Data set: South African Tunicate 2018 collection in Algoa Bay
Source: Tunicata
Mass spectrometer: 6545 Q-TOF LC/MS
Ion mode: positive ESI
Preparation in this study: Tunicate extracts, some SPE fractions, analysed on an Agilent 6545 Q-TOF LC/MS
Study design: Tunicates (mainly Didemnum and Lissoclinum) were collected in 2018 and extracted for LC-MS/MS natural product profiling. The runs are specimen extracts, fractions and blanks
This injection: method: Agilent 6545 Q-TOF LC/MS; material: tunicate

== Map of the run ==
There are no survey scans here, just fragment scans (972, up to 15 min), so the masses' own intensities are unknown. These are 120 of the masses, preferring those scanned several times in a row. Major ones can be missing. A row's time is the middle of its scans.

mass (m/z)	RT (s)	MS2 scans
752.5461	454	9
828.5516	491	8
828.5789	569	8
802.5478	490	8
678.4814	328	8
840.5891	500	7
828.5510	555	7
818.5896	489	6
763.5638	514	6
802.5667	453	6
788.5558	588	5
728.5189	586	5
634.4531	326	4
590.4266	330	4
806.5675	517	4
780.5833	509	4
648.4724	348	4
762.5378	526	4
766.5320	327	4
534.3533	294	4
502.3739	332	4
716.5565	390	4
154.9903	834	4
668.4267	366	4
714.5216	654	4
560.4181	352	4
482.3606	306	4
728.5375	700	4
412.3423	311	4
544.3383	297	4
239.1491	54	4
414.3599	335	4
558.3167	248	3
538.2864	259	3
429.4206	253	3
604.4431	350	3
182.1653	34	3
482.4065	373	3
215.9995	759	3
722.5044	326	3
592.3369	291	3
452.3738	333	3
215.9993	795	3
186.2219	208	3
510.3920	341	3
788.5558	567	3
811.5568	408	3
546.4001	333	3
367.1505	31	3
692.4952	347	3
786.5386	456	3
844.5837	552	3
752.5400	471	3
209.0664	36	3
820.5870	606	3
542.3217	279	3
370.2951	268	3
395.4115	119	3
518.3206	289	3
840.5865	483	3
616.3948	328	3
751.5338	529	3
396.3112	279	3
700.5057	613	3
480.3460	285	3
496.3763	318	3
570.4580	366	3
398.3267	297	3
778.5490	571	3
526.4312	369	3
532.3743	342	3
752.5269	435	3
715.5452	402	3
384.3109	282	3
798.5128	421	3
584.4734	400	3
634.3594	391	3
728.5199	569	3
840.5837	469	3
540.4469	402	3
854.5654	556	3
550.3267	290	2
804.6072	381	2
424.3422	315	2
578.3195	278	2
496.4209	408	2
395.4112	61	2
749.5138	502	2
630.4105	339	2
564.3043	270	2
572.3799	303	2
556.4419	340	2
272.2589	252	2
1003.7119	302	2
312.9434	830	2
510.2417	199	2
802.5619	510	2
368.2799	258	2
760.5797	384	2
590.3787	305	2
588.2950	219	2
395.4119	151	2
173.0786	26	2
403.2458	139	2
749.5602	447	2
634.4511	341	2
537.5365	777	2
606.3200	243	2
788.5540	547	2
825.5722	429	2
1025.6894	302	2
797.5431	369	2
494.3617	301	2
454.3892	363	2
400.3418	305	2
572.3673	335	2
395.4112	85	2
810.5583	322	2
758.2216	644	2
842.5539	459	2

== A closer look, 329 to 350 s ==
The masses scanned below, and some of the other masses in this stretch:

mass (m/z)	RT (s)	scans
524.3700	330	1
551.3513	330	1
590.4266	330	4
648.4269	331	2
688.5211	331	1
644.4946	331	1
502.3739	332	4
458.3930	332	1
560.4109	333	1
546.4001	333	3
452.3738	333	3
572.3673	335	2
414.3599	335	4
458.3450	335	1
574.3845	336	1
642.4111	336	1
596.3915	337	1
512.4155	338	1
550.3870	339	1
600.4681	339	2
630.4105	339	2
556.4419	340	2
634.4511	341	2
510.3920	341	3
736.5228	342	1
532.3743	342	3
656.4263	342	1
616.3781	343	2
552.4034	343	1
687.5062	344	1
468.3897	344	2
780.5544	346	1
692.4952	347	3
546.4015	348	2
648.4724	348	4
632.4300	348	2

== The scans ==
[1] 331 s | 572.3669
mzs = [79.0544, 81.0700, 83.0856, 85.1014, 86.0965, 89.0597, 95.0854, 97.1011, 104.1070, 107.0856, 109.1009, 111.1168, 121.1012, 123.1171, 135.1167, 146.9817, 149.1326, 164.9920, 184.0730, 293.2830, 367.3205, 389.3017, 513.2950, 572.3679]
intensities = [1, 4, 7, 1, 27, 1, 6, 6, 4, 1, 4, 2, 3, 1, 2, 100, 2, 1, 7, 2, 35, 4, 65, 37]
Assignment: Ion C28H56NNaO7P+, likely [M+Na]+ of C28H56NO7P; structure open. Estimated probability 0.88. Likely class: Glycerophospholipids.
Fragment ions:
  572.3679 C28H56NNaO7P+ (precursor)
  513.2950 C25H47NaO7P+
  146.9817 C2H5NaO4P+
  104.1070 C5H14NO+
  97.1011 C7H13+
  95.0854 C7H11+
  86.0965 C5H12N+
  83.0856 C6H11+
  81.0700 C6H9+

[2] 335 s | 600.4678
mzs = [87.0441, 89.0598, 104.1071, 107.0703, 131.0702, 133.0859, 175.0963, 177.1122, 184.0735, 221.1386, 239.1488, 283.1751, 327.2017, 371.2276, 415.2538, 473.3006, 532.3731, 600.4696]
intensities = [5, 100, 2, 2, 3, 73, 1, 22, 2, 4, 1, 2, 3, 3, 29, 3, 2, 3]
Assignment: Likely Polidocanol, CCCCCCCCCCCCOCCOCCOCCOCCOCCOCCOCCOCCOCCO or a close isomer (C30H62O10, [M+NH4]+). Estimated probability 0.86. Likely class: Organooxygen compounds.
Fragment ions:
  600.4696 C30H66NO10+ (precursor)
  415.2538 C18H39O10+
  221.1386 C10H21O5+
  177.1122 C8H17O4+
  133.0859 C6H13O3+
  89.0598 C4H9O2+
  87.0441 C4H7O2+

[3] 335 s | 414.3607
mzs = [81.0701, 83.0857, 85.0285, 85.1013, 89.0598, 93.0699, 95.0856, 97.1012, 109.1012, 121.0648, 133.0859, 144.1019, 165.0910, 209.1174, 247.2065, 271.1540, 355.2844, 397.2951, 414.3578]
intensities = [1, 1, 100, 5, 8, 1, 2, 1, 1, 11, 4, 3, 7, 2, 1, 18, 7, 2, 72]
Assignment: Tentative composition C24H48NO4+. This scan alone may not settle the call. Estimated probability 0.83.
Fragment ions:
  414.3578 C24H48NO4+ (precursor)
  355.2844 C21H39O4+
  165.0910 C10H13O2+
  121.0648 C8H9O+
  85.1013 C6H13+
  85.0285 C4H5O2+

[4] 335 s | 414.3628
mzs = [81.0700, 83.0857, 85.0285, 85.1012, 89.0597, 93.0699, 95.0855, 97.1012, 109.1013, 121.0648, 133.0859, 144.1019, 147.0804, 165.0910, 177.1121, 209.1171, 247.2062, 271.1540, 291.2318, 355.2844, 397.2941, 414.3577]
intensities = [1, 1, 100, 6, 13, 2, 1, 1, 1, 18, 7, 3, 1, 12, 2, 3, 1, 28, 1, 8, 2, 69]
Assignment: Small ions: 89.0597 C4H9O2+, 85.1012 C6H13+, 85.0285 C4H5O2+. No confident formula. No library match.

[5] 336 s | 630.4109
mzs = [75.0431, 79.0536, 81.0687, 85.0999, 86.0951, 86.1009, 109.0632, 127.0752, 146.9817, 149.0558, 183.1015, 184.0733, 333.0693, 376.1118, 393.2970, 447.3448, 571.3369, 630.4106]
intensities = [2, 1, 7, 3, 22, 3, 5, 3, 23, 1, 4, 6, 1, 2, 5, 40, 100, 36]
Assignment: Ion C31H62NNaO8P+, likely [M+Na]+ of C31H62NO8P; structure open. Estimated probability 0.96. Likely class: Glycerophospholipids.
Fragment ions:
  630.4106 C31H62NNaO8P+ (precursor)
  571.3369 C28H53NaO8P+
  146.9817 C2H5NaO4P+
  109.0632 C5H10NaO+

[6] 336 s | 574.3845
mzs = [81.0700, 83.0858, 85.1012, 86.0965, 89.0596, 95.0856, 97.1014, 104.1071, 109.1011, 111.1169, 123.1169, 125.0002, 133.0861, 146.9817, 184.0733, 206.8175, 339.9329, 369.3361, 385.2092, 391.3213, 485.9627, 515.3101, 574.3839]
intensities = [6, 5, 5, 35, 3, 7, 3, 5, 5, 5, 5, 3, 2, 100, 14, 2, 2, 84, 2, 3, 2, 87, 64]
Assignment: Ion C28H58NNaO7P+, likely [M+Na]+ of C28H58NO7P; structure open. Estimated probability 0.85. Likely class: Glycerophospholipids.
Fragment ions:
  574.3839 C28H58NNaO7P+ (precursor)
  515.3101 C25H49NaO7P+
  369.3361 C23H45O3+
  146.9817 C2H5NaO4P+
  123.1169 C9H15+
  111.1169 C8H15+
  109.1011 C8H13+
  104.1071 C5H14NO+
  95.0856 C7H11+
  86.0965 C5H12N+
  85.1012 C6H13+
  83.0858 C6H11+
  81.0700 C6H9+
Chance of each structure for C28H58NO7P [M+Na]+:
  CC(C)CCCCCCCCCCCCCC(C)CC(=O)OCC(O)COP(=O)([O-])OCC[N+](C)(C)C: 0.25
  CCCCCCCCCCCCCCCCOC(C)(C)C(COP(=O)([O-])OCC[N+](C)(C)C)OC(C)=O: 0.08
  not listed: 0.67

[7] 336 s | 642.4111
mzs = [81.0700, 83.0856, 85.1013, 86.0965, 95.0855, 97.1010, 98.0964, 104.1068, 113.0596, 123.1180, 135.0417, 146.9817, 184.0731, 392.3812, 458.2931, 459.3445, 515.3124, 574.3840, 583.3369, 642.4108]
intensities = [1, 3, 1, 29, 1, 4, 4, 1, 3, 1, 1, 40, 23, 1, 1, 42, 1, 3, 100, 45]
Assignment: Ion C32H62NNaO8P+, likely [M+Na]+ of C32H62NO8P; structure open. Estimated probability 0.86. Likely class: Glycerophospholipids.
Fragment ions:
  642.4108 C32H62NNaO8P+ (precursor)
  583.3369 C29H53NaO8P+
  146.9817 C2H5NaO4P+
  97.1010 C7H13+
  86.0965 C5H12N+

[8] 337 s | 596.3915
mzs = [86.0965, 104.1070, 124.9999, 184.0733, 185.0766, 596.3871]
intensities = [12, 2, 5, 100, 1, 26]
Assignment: Tentatively the lipid PC 21:0;O (C29H58NO9P, [M+H]+). Estimated probability 0.57.
Fragment ions:
  596.3871 C29H59NO9P+ (precursor)
  124.9999 C2H6O4P+
  86.0965 C5H12N+

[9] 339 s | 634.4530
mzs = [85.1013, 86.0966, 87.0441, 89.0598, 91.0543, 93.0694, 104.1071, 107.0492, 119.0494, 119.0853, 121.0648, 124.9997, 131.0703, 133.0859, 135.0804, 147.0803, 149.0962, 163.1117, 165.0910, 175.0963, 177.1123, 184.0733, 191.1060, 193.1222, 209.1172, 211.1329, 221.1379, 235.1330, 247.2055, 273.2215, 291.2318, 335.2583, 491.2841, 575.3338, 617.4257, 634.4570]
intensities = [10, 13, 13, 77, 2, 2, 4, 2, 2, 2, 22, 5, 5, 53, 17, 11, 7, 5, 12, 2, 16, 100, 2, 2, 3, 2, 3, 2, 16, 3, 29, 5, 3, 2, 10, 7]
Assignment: Small ions: 89.0598 C4H9O2+, 87.0441 C4H7O2+, 86.0966 C5H12N+, 85.1013 C6H13+. Possible markers: 89.0598 (polyethylene glycol unit). No confident formula. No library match.

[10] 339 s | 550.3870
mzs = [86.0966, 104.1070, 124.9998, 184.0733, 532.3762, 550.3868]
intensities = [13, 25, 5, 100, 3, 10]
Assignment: Appears at about the same time as scan 1, and together they fit one molecule, C28H56NO7P, as [M+Na]+ there and [M+H]+ here. lysophosphatidylcholine; LPC 20:1; C28H56NO7P; [M+H]+.
Fragment ions:
  550.3868 C28H57NO7P+ (precursor)
  124.9998 C2H6O4P+
  104.1070 C5H14NO+
  86.0966 C5H12N+

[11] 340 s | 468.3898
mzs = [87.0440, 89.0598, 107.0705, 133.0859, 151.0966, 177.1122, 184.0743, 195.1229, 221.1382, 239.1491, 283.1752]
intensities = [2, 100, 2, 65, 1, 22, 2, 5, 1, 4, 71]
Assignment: Ion C24H54NO7+, likely [M+NH4]+ of C24H50O7; structure open. Estimated probability 0.84. Likely class: Organooxygen compounds.
Fragment ions:
  283.1752 C12H27O7+
  239.1491 C10H23O6+
  195.1229 C8H19O5+
Chance of each structure for C24H50O7 [M+NH4]+:
  Hexaethylene glycol monododecyl ether, CCCCCCCCCCCCOCCOCCOCCOCCOCCOCCO: 0.38
  CCCCCCCCCCC(C)OCCOCCOCCOCCOCCOCCO (in silico): 0.05
  not listed: 0.57

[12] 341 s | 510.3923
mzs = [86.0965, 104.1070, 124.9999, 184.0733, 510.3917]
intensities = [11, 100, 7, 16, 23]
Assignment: Probably LPC O-18:0, C26H56NO6P, as [M+H]+. Estimated probability 0.77.
Fragment ions:
  510.3917 C26H57NO6P+ (precursor)
  124.9999 C2H6O4P+
  104.1070 C5H14NO+
  86.0965 C5H12N+

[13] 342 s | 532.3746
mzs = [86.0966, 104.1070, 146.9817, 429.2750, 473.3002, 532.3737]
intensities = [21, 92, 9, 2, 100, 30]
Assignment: Appears at about the same time as scan 10, and the two masses fit one molecule, C28H56NO7P, as [M+H]+ there and [M+H-H2O]+ here. Without that clue: Probably LPC O-18:0, C26H56NO6P, as [M+Na]+. Estimated probability 0.84.
Fragment ions:
  532.3737 C26H56NNaO6P+ (precursor)
  473.3002 C23H47NaO6P+
  146.9817 C2H5NaO4P+
  104.1070 C5H14NO+
  86.0966 C5H12N+

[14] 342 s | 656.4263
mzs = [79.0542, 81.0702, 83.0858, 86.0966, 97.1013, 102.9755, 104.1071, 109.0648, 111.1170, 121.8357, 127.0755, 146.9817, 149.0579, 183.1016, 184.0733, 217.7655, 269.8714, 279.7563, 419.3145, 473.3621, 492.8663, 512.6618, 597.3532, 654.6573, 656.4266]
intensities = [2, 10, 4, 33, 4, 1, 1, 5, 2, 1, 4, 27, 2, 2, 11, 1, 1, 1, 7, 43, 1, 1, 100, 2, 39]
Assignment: [M+Na]+ of PC 25:1, C33H64NO8P. Estimated probability 0.94.
Fragment ions:
  656.4266 C33H64NNaO8P+ (precursor)
  597.3532 C30H55NaO8P+
  146.9817 C2H5NaO4P+
  127.0755 C7H11O2+
  109.0648 C7H9O+
  97.1013 C7H13+
  86.0966 C5H12N+
  81.0702 C6H9+

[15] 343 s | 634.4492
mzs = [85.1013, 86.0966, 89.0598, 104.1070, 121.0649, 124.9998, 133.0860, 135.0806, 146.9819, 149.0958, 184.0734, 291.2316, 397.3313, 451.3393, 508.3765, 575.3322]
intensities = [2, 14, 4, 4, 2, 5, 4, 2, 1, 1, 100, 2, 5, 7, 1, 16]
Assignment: Probably PC 25:1, C33H64NO8P, as [M+H]+. This ion alone may not settle the call. Estimated probability 0.79.
Fragment ions:
  451.3393 C27H47O5+
  397.3313 C24H45O4+
  124.9998 C2H6O4P+
  86.0966 C5H12N+

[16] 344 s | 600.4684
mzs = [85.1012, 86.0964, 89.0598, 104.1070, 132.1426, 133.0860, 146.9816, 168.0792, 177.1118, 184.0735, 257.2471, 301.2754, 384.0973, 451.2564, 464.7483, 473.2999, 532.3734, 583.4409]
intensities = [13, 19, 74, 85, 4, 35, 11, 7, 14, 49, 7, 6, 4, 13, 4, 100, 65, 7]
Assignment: Small ions: 104.1070 C5H14NO+, 89.0598 C4H9O2+, 86.0964 C5H12N+, 85.1012 C6H13+. Possible markers: 104.1070 (choline), 89.0598 (polyethylene glycol unit). No confident formula. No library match.

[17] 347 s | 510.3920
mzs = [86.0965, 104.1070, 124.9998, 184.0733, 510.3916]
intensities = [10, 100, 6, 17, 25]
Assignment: Probably LPC O-18:0, C26H56NO6P, as [M+H]+. Estimated probability 0.77.
Fragment ions:
  510.3916 C26H57NO6P+ (precursor)
  124.9998 C2H6O4P+
  104.1070 C5H14NO+
  86.0965 C5H12N+

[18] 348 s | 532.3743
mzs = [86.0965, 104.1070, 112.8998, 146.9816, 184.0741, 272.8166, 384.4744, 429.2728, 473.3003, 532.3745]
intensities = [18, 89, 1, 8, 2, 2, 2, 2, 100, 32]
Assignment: Elutes with scan 10, and together they fit one molecule, C28H56NO7P, as [M+H]+ there and [M+H-H2O]+ here. Without that clue: Probably LPC O-18:0, C26H56NO6P, as [M+Na]+. Estimated probability 0.84.
Fragment ions:
  532.3745 C26H56NNaO6P+ (precursor)
  473.3003 C23H47NaO6P+
  146.9816 C2H5NaO4P+
  104.1070 C5H14NO+
  86.0965 C5H12N+

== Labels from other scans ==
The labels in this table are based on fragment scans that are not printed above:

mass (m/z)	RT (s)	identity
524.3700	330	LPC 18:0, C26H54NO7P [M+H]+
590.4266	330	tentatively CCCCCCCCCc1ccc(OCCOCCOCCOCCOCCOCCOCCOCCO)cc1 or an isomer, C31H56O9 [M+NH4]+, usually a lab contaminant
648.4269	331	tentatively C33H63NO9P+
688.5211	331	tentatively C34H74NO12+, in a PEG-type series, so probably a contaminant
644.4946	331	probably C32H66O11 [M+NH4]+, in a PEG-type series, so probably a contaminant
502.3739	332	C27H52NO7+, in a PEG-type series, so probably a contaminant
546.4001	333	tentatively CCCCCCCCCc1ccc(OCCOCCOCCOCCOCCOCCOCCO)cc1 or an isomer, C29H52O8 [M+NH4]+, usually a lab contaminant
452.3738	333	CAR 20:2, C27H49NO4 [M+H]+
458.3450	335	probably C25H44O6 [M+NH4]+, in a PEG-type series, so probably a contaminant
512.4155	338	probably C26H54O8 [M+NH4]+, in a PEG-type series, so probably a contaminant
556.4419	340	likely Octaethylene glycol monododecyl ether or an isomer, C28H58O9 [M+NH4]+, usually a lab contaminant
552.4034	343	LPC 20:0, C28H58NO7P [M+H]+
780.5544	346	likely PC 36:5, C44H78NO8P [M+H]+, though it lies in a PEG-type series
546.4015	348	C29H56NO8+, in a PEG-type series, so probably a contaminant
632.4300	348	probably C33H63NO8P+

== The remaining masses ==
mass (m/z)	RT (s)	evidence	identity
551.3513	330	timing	probably [M+Na]+ of the molecule that gives 546.4001 (tentatively CCCCCCCCCc1ccc(OCCOCCOCCOCCOCCOCCOCCO)cc1 or an isomer), usually a lab contaminant
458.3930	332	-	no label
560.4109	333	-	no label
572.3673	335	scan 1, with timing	probably [M+Na]+ of the molecule that gives 550.3870 (LPC 20:1)
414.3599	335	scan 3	tentatively C24H48NO4+
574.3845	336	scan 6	probably C28H58NO7P [M+Na]+
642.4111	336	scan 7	probably C32H62NO8P [M+Na]+
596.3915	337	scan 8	tentatively PC 21:0;O, C29H58NO9P [M+H]+
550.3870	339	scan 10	LPC 20:1, C28H56NO7P [M+H]+
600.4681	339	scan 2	likely Polidocanol or an isomer, C30H62O10 [M+NH4]+, usually a lab contaminant
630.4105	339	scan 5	probably C31H62NO8P [M+Na]+
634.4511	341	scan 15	likely PC 25:1, C33H64NO8P [M+H]+, though it lies in a PEG-type series
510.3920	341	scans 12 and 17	likely LPC O-18:0, C26H56NO6P [M+H]+
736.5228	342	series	probably an ethoxylated polymer, in a series 44.026 Da apart in neutral mass
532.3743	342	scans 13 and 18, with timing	probably [M+Na]+ of the molecule that gives 510.3920 (likely LPC O-18:0)
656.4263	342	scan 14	PC 25:1, C33H64NO8P [M+Na]+
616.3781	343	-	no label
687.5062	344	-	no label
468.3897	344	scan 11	probably C24H50O7 [M+NH4]+, in a PEG-type series, so probably a contaminant
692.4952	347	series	probably an ethoxylated polymer, in a series 44.026 Da apart in neutral mass
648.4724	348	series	probably an ethoxylated polymer, in a series 44.026 Da apart in neutral mass

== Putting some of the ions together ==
- At 333 s, 2 masses probably come from one molecule, tentatively CCCCCCCCCc1ccc(OCCOCCOCCOCCOCCOCCOCCO)cc1 or an isomer (C29H52O8), usually a lab contaminant: 546.4001 [M+NH4]+ and 551.3513 [M+Na]+.
- At 339 s, 2 masses probably come from one molecule, LPC 20:1 (C28H56NO7P): 550.3870 [M+H]+ and 572.3673 [M+Na]+.
- At 341 s, 2 masses probably come from one molecule, likely LPC O-18:0 (C26H56NO6P): 510.3920 [M+H]+ and 532.3743 [M+Na]+.